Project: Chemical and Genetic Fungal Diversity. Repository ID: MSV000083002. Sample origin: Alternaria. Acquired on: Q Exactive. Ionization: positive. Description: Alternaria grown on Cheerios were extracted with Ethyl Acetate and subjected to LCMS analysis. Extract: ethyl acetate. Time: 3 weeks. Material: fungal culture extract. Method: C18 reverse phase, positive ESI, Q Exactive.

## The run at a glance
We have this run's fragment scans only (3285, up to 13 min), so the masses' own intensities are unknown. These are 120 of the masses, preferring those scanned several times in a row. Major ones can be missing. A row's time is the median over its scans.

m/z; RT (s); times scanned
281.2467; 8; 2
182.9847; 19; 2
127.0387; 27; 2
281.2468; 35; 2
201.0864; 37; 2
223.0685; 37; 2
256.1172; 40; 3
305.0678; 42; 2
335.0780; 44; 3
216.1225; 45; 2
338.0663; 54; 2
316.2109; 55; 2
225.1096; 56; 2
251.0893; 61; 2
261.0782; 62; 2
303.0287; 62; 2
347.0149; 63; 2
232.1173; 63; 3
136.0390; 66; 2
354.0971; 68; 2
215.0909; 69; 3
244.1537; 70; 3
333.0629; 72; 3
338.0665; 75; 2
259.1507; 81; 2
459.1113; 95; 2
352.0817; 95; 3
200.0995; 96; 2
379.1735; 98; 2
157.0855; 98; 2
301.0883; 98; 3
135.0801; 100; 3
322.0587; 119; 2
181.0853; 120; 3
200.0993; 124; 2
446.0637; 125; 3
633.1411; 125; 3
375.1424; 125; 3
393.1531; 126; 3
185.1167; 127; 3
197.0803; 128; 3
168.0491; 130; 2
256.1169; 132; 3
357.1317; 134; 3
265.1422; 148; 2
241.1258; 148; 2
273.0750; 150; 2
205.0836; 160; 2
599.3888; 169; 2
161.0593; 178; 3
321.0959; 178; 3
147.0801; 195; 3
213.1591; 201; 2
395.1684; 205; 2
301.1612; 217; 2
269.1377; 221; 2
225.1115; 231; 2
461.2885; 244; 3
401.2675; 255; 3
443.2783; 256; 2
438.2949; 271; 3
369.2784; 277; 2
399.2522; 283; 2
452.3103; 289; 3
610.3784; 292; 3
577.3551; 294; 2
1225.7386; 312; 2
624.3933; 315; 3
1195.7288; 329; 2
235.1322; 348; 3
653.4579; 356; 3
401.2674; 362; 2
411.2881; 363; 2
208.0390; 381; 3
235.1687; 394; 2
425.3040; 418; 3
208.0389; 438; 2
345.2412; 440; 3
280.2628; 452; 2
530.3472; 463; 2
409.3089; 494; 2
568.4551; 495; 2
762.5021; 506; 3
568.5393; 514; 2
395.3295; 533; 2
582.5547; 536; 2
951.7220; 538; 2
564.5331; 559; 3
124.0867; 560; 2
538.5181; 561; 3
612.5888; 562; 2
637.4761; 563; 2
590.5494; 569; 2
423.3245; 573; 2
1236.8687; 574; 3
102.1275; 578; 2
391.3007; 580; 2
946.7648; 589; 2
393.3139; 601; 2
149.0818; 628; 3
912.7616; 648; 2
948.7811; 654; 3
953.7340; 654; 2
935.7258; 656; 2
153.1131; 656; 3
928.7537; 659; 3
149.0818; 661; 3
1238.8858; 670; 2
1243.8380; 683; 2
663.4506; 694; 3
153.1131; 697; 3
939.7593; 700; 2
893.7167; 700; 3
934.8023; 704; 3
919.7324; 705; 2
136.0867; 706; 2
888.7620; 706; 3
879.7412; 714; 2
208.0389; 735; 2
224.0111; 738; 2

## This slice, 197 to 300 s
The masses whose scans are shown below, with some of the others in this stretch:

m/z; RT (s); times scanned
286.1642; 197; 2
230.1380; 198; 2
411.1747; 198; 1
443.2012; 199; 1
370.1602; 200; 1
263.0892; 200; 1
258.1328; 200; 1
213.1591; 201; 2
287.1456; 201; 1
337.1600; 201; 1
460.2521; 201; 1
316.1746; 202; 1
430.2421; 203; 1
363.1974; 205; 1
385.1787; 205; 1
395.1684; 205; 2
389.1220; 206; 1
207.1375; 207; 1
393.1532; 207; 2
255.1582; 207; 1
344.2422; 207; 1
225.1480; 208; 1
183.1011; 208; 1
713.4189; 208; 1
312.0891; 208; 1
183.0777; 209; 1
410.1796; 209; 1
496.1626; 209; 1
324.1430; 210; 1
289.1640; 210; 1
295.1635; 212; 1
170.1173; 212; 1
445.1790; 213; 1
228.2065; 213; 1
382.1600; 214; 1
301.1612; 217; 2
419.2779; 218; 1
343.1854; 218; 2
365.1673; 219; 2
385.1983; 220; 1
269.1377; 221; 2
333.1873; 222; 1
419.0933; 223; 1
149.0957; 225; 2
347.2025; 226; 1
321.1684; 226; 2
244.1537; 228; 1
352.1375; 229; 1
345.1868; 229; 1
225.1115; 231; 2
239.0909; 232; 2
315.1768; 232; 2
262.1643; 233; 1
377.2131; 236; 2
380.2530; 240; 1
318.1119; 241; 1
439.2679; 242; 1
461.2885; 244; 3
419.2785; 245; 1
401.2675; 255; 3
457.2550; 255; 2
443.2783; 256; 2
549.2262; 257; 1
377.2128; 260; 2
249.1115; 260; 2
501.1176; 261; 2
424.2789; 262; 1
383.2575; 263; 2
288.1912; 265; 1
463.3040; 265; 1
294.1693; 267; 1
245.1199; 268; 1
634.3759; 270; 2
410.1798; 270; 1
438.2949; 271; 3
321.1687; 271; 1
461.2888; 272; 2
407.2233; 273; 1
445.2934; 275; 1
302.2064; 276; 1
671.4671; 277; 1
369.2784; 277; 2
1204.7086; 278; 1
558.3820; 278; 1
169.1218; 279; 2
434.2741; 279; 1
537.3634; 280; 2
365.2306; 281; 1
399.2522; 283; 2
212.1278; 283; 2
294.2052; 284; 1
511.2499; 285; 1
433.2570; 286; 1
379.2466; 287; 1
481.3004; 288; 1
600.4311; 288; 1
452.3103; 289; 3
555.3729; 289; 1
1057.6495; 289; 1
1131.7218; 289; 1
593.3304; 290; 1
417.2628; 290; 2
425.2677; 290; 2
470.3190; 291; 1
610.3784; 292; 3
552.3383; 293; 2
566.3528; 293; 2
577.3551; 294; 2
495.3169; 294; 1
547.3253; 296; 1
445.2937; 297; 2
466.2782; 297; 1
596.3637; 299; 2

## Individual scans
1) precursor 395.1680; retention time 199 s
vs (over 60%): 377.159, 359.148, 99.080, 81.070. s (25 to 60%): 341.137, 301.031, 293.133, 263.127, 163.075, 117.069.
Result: Precursor loses 2 H2O to 359.148, 3 H2O to 341.137, C5H8O4 to 263.127. By mass alone: 117.069 C9H9+, 99.080 C6H11O+, 81.070 C6H9+.

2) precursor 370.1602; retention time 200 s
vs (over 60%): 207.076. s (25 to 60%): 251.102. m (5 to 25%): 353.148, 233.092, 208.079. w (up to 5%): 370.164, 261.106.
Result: Ranked ion formulas (unconfirmed): C16H24N3O7+, score 0.19.

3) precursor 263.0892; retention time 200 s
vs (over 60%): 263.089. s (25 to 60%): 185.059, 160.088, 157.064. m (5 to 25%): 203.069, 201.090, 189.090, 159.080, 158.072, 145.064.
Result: Precursor loses C2H4O2 to 203.069.

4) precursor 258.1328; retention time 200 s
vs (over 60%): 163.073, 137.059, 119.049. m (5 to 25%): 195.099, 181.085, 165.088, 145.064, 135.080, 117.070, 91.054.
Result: Likely formula C12H16O5 ([M+NH4]+, ion C12H20NO5+). (p = 0.96).
Structure candidates for C12H16O5 [M+NH4]+, most likely first: Modiolide F, CC(=O)OC1C=CC(=O)OC(C)CC(O)C=C1, p=10%; something else, p=90%
Fragment ions: 91.054 = C7H7+; 117.070 = C9H9+; 119.049 = C8H7O+; 135.080 = C9H11O+; 137.059 = C8H9O2+; 145.064 = C10H9O+; 181.085 = C10H13O3+ loss of C2H7NO2

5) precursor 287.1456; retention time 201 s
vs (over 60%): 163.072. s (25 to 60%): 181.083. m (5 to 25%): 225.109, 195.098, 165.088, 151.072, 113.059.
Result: Not annotated.

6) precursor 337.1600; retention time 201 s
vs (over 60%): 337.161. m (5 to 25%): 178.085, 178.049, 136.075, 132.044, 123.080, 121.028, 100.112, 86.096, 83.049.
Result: By mass alone: 136.075 C8H10NO+, 123.080 C8H11O+, 100.112 C6H14N+, 86.096 C5H12N+, 83.049 C5H7O+.

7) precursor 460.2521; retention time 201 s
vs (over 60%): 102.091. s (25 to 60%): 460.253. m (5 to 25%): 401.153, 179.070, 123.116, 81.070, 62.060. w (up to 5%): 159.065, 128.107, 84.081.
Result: Best ion formula, uncertain: C22H38NO9+. A better scan would help confirm this. (p = 0.71).
Structure candidates for C22H37NO9 [M+H]+, most likely first: COC(=O)CCC(=O)OCCOC(=O)CCC(=O)OCCN1C(C)(C)CC(O)CC1(C)C (in silico), p=11%; something else, p=89%
Fragment ions: 62.060 = C2H8NO+; 81.070 = C6H9+; 84.081 = C5H10N+; 102.091 = C5H12NO+; 123.116 = C9H15+; 128.107 = C7H14NO+; 159.065 = C7H11O4+; 179.070 = C10H11O3+; 460.253 = precursor

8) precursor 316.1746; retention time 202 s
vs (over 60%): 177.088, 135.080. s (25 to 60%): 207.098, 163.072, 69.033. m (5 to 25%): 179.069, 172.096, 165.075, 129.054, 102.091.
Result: Ion formula C15H26NO6+; adduct and structure open. (p = 0.93).
Fragment ions: 69.033 = C4H5O+; 129.054 = C6H9O3+; 135.080 = C9H11O+; 165.075 = C6H13O5+; 172.096 = C8H14NO3+

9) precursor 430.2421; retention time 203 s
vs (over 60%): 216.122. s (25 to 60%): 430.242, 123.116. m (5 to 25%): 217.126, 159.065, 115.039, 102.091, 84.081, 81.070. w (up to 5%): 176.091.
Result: Likely COC(=O)CCC(=O)OCCN1C(C)(C)CC(OC(=O)CCC(=O)OC)CC1(C)C (C21H35NO8, [M+H]+). (p = 0.78). Class: Carboxylic acids and derivatives.
Structure candidates for C21H35NO8 [M+H]+, most likely first: COC(=O)CCC(=O)OCCN1C(C)(C)CC(OC(=O)CCC(=O)OC)CC1(C)C, p=78%; something else, p=22%
Fragment ions: 81.070 = C6H9+; 84.081 = C5H10N+ tetrahydropyridinium (piperidine type); 102.091 = C5H12NO+; 115.039 = C5H7O3+; 123.116 = C9H15+; 159.065 = C7H11O4+; 176.091 = C7H14NO4+; 216.122 = C10H18NO4+; 430.242 = precursor

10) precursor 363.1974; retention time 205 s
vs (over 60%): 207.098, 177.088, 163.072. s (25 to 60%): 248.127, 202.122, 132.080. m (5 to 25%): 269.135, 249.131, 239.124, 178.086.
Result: Likely formula C13H26N6O6 ([M+H]+, ion C13H27N6O6+). (p = 0.85).
Structure candidates for C13H26N6O6 [M+H]+, most likely first: COCN(CO)c1nc(N(CO)COC)nc(N(COC)COC)n1, p=46%; COCN(COC)c1nc(N(CO)CO)nc(N(COC)COC)n1, p=23%; something else, p=31%
Fragment ions: 132.080 = C9H10N+; 163.072 = C6H7N6+; 177.088 = C7H9N6+; 178.086 = C10H12NO2+; 269.135 = C10H17N6O3+

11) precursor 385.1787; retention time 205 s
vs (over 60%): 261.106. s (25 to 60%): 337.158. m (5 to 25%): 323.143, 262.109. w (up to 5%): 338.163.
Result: Comes out with scan 10, and together they fit one molecule, C13H26N6O6, as [M+H]+ there and [M+Na]+ here. So this ion is probably C13H26N6NaO6+.
Structure candidates for C13H26N6O6 [M+Na]+, most likely first: COCN(COC)c1nc(N(CO)CO)nc(N(COC)COC)n1, p=32%; COCN(CO)c1nc(N(CO)COC)nc(N(COC)COC)n1, p=12%; something else, p=56%
Fragment ions: 323.143 = C11H20N6NaO4+ loss of C2H6O2; 337.158 = C12H22N6NaO4+ loss of CH4O2

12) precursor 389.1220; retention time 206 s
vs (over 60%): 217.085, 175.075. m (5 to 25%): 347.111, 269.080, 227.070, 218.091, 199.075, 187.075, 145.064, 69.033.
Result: Likely formula C20H20O8 ([M+H]+, ion C20H21O8+). (p = 0.81).
Structure candidates for C20H20O8 [M+H]+, most likely first: Epoxyquinol B, CC1OC2C3=C(C(=O)C4OC4C3O)C1C1C(C)OC=C3C(O)C4OC4C(=O)C321, p=14%; something else, p=86%
Fragment ions: 69.033 = C4H5O+; 145.064 = C10H9O+; 175.075 = C11H11O2+; 187.075 = C12H11O2+; 199.075 = C13H11O2+; 217.085 = C13H13O3+; 227.070 = C14H11O3+; 269.080 = C16H13O4+; 347.111 = C18H19O7+ loss of C2H2O

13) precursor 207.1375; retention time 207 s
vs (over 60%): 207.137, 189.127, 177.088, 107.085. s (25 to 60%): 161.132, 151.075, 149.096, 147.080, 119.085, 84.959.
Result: Precursor loses H2O to 189.127, CH2O2 to 161.132, C4H8 to 151.075. By mass alone: 161.132 C12H17+, 149.096 C10H13O+, 119.085 C9H11+, 107.085 C8H11+.

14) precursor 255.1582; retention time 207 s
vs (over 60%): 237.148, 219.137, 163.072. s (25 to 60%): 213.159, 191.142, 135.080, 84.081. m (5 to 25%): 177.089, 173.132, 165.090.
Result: Precursor loses H2O to 237.148, 2 H2O to 219.137, CH2O2 + H2O to 191.142. By mass alone: 135.080 C9H11O+, 84.081 C5H10N+.

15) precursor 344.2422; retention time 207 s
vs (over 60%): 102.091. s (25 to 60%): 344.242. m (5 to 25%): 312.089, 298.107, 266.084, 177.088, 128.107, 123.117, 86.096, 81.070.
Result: Likely formula C18H33NO5 ([M+H]+, ion C18H34NO5+). (p = 0.90).
Fragment ions: 81.070 = C6H9+; 86.096 = C5H12N+; 102.091 = C5H12NO+; 123.117 = C9H15+; 128.107 = C7H14NO+; 344.242 = precursor

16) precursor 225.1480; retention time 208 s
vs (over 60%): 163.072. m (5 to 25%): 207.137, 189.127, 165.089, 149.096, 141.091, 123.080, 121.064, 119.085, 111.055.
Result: Likely formula C13H20O3 ([M+H]+, ion C13H21O3+). Some main peaks are unassigned, so the spectrum may be mixed.

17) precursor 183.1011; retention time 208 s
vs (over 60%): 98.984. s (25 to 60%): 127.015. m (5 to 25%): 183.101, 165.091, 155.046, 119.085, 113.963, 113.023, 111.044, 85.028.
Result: Ion formula C10H15O3+; adduct and structure open. Some main peaks are unassigned, so the spectrum may be mixed.

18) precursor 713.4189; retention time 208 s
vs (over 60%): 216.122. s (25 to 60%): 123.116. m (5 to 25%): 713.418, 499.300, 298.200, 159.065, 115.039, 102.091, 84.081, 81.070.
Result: Best ion formula, uncertain: C36H61N2O12+. (p = 0.67).
Fragment ions: 81.070 = C6H9+; 84.081 = C5H10N+; 102.091 = C5H12NO+; 115.039 = C5H7O3+; 123.116 = C9H15+; 159.065 = C7H11O4+; 216.122 = C10H18NO4+; 298.200 = C16H28NO4+; 499.300 = C25H43N2O8+; 713.418 = precursor

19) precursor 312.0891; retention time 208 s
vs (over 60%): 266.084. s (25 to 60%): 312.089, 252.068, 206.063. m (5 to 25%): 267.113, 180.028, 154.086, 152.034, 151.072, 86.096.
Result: Likely formula C14H17NO5S ([M+H]+, ion C14H18NO5S+). (p = 0.83).
Fragment ions: 86.096 = C5H12N+; 152.034 = C7H6NO3+; 154.086 = C8H12NO2+; 180.028 = C8H6NO4+; 206.063 = C11H12NOS+; 252.068 = C12H14NO3S+ loss of C2H4O2; 266.084 = C13H16NO3S+ loss of CH2O2; 312.089 = precursor

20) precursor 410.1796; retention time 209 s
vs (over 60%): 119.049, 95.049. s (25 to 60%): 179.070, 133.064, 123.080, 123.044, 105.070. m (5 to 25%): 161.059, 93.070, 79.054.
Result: Best ion formula, uncertain: C20H28NO8+. (p = 0.63).
Structure candidates for C20H24O8 [M+NH4]+, most likely first: Vermiculine, CC(=O)CC1CCC(=O)C=CC(=O)OC(CC(C)=O)CCC(=O)C=CC(=O)O1, p=20%; Vermiculinic acid, CC(=O)C=CCCC(=O)C=CC(=O)OC(CCC(=O)C=CC(=O)O)CC(C)=O, p=13%; something else, p=67%
Fragment ions: 79.054 = C6H7+; 93.070 = C7H9+; 95.049 = C6H7O+; 105.070 = C8H9+; 119.049 = C8H7O+; 123.044 = C7H7O2+; 123.080 = C8H11O+; 133.064 = C9H9O+; 161.059 = C10H9O2+; 179.070 = C10H11O3+

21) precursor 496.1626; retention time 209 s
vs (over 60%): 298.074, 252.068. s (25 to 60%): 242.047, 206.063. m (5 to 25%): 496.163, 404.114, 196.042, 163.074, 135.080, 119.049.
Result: Ranked ion formulas (unconfirmed): C23H30NO9S+, score 0.83. If C23H30NO9S+: fragment formulas: 404.114 C20H22NO6S+, 298.074 C13H16NO5S+, 252.068 C12H14NO3S+, 242.047 C10H12NO4S+, 206.063 C11H12NOS+, 196.042 C9H10NO2S+, 163.074 C10H11O2+, 135.080 C9H11O+, 119.049 C8H7O+.

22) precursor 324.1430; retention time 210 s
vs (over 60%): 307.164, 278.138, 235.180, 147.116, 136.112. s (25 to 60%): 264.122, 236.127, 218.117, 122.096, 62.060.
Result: Likely formula C16H21NO6 ([M+H]+, ion C16H22NO6+). (p = 0.84).
Fragment ions: 62.060 = C2H8NO+; 122.096 = C8H12N+; 136.112 = C9H14N+; 147.116 = C11H15+; 218.117 = C13H16NO2+; 236.127 = C13H18NO3+ loss of C3H4O3; 264.122 = C14H18NO4+ loss of C2H4O2; 278.138 = C15H20NO4+ loss of CH2O2

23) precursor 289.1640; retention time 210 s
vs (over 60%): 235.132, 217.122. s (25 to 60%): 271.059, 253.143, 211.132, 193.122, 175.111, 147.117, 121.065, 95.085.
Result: Precursor loses 2 H2O to 253.143, 3 H2O to 235.132. By mass alone: 95.085 C7H11+.

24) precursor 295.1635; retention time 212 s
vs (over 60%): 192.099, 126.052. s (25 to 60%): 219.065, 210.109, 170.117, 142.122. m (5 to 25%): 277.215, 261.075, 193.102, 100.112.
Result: Best ion formula, uncertain: C15H23N2O4+. A better scan would help confirm this. Some main peaks are unassigned, so the spectrum may be mixed.

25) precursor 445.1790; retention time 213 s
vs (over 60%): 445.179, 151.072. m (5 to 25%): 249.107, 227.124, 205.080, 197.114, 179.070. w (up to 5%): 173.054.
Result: Unknown.

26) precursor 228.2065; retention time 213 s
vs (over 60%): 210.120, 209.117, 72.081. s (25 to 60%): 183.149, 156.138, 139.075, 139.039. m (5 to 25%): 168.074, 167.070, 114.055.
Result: Ion formula C12H26N3O+; adduct and structure open. A better scan would help confirm this. Some main peaks are unassigned, so the spectrum may be mixed.

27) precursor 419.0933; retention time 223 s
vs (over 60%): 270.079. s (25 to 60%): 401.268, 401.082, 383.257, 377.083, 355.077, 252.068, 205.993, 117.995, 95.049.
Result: Precursor loses H2O to 401.082, C2H2O to 377.083, CH2O2 + H2O to 355.077. By mass alone: 95.049 C6H7O+.

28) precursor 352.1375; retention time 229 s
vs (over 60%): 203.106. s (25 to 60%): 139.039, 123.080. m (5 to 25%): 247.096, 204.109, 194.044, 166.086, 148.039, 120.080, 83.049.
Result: Likely formula C17H21NO7 ([M+H]+, ion C17H22NO7+). (p = 0.86).
Structure candidates for C17H21NO7 [M+H]+, most likely first: COc1cc(C(C)=CC(C)=CC(=O)NC(CO)C(=O)O)oc(=O)c1C (in silico), p=20%; something else, p=80%
Fragment ions: 83.049 = C5H7O+; 120.080 = C8H10N+; 123.080 = C8H11O+; 139.039 = C7H7O3+; 148.039 = C8H6NO2+; 166.086 = C9H12NO2+; 194.044 = C9H8NO4+; 203.106 = C13H15O2+; 247.096 = C14H15O4+

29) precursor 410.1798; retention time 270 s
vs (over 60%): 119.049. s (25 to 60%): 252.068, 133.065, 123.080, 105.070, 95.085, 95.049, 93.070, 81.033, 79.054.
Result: Best ion formula, uncertain: C20H28NO8+. (p = 0.63).
Structure candidates for C20H24O8 [M+NH4]+, most likely first: Vermiculine, CC(=O)CC1CCC(=O)C=CC(=O)OC(CC(C)=O)CCC(=O)C=CC(=O)O1, p=20%; Vermiculinic acid, CC(=O)C=CCCC(=O)C=CC(=O)OC(CCC(=O)C=CC(=O)O)CC(C)=O, p=13%; something else, p=67%
Fragment ions: 79.054 = C6H7+; 81.033 = C5H5O+; 93.070 = C7H9+; 95.049 = C6H7O+; 95.085 = C7H11+; 105.070 = C8H9+; 119.049 = C8H7O+; 123.080 = C8H11O+; 133.065 = C9H9O+

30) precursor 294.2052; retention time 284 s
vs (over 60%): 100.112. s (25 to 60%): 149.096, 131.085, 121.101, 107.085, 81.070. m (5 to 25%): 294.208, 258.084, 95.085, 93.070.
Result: Best ion formula, uncertain: C17H28NO3+. This ion alone may not settle the call. (p = 0.62).
Fragment ions: 81.070 = C6H9+; 93.070 = C7H9+; 95.085 = C7H11+; 100.112 = C6H14N+; 107.085 = C8H11+; 121.101 = C9H13+; 131.085 = C10H11+; 149.096 = C10H13O+; 294.208 = precursor

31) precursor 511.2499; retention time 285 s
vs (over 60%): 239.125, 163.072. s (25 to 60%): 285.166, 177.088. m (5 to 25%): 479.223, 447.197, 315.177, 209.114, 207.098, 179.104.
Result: Precursor loses CH4O to 479.223.

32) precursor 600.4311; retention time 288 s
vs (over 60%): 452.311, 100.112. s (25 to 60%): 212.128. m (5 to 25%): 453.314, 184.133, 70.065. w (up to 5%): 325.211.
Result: Likely formula C30H54N4O7 ([M+NH4]+, ion C30H58N5O7+). (p = 0.89).
Fragment ions: 70.065 = C4H8N+; 100.112 = C6H14N+; 184.133 = C10H18NO2+; 212.128 = C11H18NO3+; 325.211 = C17H29N2O4+; 452.311 = C24H42N3O5+

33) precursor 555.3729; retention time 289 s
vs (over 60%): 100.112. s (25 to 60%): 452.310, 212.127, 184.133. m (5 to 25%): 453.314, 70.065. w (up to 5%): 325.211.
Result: Likely formula C28H50N4O7 ([M+H]+, ion C28H51N4O7+). (p = 0.86).
Fragment ions: 70.065 = C4H8N+; 100.112 = C6H14N+; 184.133 = C10H18NO2+; 212.127 = C11H18NO3+; 325.211 = C17H29N2O4+; 452.310 = C24H42N3O5+

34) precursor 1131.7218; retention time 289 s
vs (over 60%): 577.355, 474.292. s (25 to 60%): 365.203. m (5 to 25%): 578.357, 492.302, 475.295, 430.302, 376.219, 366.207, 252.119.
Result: Appears at about the same time as scan 33, and the two masses fit one molecule, C28H50N4O7, as [M+H]+ there and [2M+Na]+ here. That would make the ion C56H100N8NaO14+.

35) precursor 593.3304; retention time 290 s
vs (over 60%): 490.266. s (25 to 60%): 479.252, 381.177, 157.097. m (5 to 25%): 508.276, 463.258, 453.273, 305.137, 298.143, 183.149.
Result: Elutes with scan 33, and together they fit one molecule, C28H50N4O7, as [M+H]+ there and [M+K]+ here. Without that clue: By mass alone: 157.097 C7H13N2O2+.

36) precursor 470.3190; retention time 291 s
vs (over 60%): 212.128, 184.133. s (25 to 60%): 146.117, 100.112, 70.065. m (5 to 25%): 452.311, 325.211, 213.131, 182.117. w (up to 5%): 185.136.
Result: Likely formula C24H43N3O6 ([M+H]+, ion C24H44N3O6+). (p = 0.81).
Fragment ions: 70.065 = C4H8N+; 100.112 = C6H14N+; 146.117 = C7H16NO2+; 182.117 = C10H16NO2+; 184.133 = C10H18NO2+; 212.128 = C11H18NO3+; 325.211 = C17H29N2O4+; 452.311 = C24H42N3O5+ loss of H2O

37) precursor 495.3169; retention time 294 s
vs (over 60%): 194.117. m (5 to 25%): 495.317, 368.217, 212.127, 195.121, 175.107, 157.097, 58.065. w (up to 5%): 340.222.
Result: By mass alone: 157.097 C7H13N2O2+, 58.065 C3H8N+. Ranked ion formulas (unconfirmed): C25H43N4O6+, score 0.10.

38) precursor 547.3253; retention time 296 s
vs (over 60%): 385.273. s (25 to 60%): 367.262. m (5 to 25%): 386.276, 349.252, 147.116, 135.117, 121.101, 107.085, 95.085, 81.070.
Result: Likely formula C31H46O8 ([M+H]+, ion C31H47O8+). (p = 0.85).
Fragment ions: 81.070 = C6H9+; 95.085 = C7H11+; 107.085 = C8H11+; 121.101 = C9H13+; 135.117 = C10H15+; 147.116 = C11H15+; 349.252 = C25H33O+; 367.262 = C25H35O2+; 385.273 = C25H37O3+

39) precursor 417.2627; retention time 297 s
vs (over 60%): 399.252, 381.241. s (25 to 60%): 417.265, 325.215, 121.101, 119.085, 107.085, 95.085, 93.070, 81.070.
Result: Ion formula C25H37O5+; adduct and structure open. A better scan would help confirm this. (p = 0.91).
Fragment ions: 81.070 = C6H9+; 93.070 = C7H9+; 95.085 = C7H11+; 107.085 = C8H11+; 119.085 = C9H11+; 121.101 = C9H13+; 325.215 = C22H29O2+ loss of C3H8O3; 381.241 = C25H33O3+ loss of 2 H2O; 399.252 = C25H35O4+ loss of H2O; 417.265 = precursor

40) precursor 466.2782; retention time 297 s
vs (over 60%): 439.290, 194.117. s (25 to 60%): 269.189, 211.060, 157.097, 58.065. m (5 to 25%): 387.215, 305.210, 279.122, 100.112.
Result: Best ion formula, uncertain: C25H40NO7+. (p = 0.57).
Fragment ions: 58.065 = C3H8N+; 100.112 = C6H14N+; 194.117 = C11H16NO2+; 211.060 = C10H11O5+; 269.189 = C19H25O+; 279.122 = C15H19O5+; 305.210 = C19H29O3+; 387.215 = C23H31O5+

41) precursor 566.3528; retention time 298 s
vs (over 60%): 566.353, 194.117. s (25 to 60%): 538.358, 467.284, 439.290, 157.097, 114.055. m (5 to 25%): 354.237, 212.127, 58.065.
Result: Tentatively CCC1OC(=O)CCNC(=O)C(C)N(C)C(=O)C(C(C)C)N(C)C(=O)C(C(C)CC)NC(=O)C2CCCN2C1=O or a related isomer (C28H47N5O7, [M+H]+). (p = 0.52).
Fragment ions: 58.065 = C3H8N+; 114.055 = C5H8NO2+; 157.097 = C7H13N2O2+; 194.117 = C11H16NO2+; 212.127 = C11H18NO3+; 354.237 = C18H32N3O4+; 439.290 = C22H39N4O5+; 467.284 = C23H39N4O6+ loss of C5H9NO; 538.358 = C27H48N5O6+ loss of CO; 566.353 = precursor

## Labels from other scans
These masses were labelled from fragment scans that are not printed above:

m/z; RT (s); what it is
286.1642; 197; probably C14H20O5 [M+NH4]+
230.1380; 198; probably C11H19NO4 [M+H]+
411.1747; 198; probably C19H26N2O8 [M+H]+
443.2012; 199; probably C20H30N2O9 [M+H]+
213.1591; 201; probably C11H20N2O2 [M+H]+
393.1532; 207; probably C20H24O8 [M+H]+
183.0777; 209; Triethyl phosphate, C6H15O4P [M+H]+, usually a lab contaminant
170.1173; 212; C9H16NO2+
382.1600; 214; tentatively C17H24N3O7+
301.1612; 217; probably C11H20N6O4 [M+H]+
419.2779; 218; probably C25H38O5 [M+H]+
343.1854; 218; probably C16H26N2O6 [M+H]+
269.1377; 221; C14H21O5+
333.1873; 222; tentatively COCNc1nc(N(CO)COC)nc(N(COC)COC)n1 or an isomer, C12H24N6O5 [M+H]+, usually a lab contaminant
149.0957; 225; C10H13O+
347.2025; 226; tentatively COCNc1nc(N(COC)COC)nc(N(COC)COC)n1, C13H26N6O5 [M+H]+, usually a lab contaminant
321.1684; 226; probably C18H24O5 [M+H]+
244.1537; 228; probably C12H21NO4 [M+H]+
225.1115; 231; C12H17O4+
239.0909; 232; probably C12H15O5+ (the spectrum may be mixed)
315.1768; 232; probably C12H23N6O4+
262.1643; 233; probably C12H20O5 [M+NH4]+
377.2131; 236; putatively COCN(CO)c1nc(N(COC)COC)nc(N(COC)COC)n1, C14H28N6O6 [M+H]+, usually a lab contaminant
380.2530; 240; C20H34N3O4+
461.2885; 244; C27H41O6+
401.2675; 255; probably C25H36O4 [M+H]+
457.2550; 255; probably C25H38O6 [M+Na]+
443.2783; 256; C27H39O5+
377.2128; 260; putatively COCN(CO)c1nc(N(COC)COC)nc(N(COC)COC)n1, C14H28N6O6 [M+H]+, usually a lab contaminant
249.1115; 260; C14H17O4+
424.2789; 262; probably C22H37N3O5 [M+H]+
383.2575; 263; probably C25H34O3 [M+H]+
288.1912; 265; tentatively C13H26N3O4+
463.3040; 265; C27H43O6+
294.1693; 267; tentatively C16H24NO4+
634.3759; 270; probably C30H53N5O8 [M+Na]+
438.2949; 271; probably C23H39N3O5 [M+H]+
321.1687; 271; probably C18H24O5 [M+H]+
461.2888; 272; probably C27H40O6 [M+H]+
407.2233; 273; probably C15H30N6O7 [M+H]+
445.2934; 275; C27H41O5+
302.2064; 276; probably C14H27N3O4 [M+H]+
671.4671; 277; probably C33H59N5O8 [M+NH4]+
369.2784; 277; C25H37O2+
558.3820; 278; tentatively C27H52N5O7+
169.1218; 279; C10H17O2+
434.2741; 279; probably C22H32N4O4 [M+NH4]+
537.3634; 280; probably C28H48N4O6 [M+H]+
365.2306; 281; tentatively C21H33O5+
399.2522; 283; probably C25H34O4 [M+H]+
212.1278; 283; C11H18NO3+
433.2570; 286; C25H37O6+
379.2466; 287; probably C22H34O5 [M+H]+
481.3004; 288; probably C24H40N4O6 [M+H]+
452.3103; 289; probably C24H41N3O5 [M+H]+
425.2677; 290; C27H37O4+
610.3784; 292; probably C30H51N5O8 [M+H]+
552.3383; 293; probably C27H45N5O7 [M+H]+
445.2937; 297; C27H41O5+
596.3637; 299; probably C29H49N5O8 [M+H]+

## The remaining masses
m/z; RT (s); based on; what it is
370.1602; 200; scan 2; unknown
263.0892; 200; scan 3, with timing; probably [M+Na]+ of the molecule that gives 258.1328 (C12H16O5)
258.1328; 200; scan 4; probably C12H16O5 [M+NH4]+
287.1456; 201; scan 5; unknown
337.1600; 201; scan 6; unknown
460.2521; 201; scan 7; tentatively C22H38NO9+
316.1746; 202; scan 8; C15H26NO6+
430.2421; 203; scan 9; likely COC(=O)CCC(=O)OCCN1C(C)(C)CC(OC(=O)CCC(=O)OC)CC1(C)C, C21H35NO8 [M+H]+, usually a lab contaminant
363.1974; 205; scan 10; probably C13H26N6O6 [M+H]+
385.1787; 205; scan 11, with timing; probably [M+Na]+ of the molecule that gives 363.1974 (C13H26N6O6)
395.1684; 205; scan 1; unknown
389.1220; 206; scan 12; probably C20H20O8 [M+H]+
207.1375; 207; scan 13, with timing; probably [M+H-H2O]+ of the molecule that gives 225.1480 (C13H20O3)
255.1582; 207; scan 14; unknown
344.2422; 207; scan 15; probably C18H33NO5 [M+H]+
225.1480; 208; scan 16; probably C13H20O3 [M+H]+ (the spectrum may be mixed)
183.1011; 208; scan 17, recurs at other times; probably C10H15O3+ (the spectrum may be mixed) (perhaps background, or a peak's tail)
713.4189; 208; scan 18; tentatively C36H61N2O12+
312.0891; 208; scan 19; probably C14H17NO5S [M+H]+
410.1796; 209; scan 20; tentatively C20H28NO8+
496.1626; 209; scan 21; unknown
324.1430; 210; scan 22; probably C16H21NO6 [M+H]+
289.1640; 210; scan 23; unknown
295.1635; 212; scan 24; tentatively C15H23N2O4+ (the spectrum may be mixed)
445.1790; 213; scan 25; unknown
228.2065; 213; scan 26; probably C12H26N3O+ (the spectrum may be mixed)
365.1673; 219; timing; probably [M+Na]+ of the molecule that gives 343.1854 (C16H26N2O6)
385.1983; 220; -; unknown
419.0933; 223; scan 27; unknown
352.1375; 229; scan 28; probably C17H21NO7 [M+H]+
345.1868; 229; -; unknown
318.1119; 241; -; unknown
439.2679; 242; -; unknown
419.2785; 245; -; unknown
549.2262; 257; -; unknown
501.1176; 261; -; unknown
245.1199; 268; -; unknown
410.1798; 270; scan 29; tentatively C20H28NO8+
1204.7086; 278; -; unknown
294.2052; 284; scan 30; tentatively C17H28NO3+
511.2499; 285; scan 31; unknown
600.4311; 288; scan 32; probably C30H54N4O7 [M+NH4]+
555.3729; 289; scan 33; probably C28H50N4O7 [M+H]+
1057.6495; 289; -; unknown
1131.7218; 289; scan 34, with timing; probably [2M+Na]+ of the molecule that gives 555.3729 (C28H50N4O7)
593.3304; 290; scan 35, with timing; probably [M+K]+ of the molecule that gives 555.3729 (C28H50N4O7)
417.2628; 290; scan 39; probably C25H37O5+
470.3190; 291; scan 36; probably C24H43N3O6 [M+H]+
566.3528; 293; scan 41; tentatively CCC1OC(=O)CCNC(=O)C(C)N(C)C(=O)C(C(C)C)N(C)C(=O)C(C(C)CC)NC(=O)C2CCCN2C1=O or an isomer, C28H47N5O7 [M+H]+
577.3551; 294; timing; probably [M+Na]+ of the molecule that gives 555.3729 (C28H50N4O7)
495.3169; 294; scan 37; unknown
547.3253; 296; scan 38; probably C31H46O8 [M+H]+
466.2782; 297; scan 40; tentatively C25H40NO7+

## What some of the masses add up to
- At 200 s, 2 masses probably come from one molecule, C12H16O5: 258.1328 [M+NH4]+ and 263.0892 [M+Na]+.
- At 205 s, 2 masses probably come from one molecule, C13H26N6O6: 363.1974 [M+H]+ and 385.1787 [M+Na]+.
- At 208 s, 2 masses probably come from one molecule, C13H20O3: 225.1480 [M+H]+ and 207.1375 [M+H-H2O]+.
- At 218 s, 2 masses probably come from one molecule, C16H26N2O6: 343.1854 [M+H]+ and 365.1673 [M+Na]+.
- At 289 s, 4 masses probably come from one molecule, C28H50N4O7: 555.3729 [M+H]+, 577.3551 [M+Na]+, 593.3304 [M+K]+ and 1131.7218 [2M+Na]+.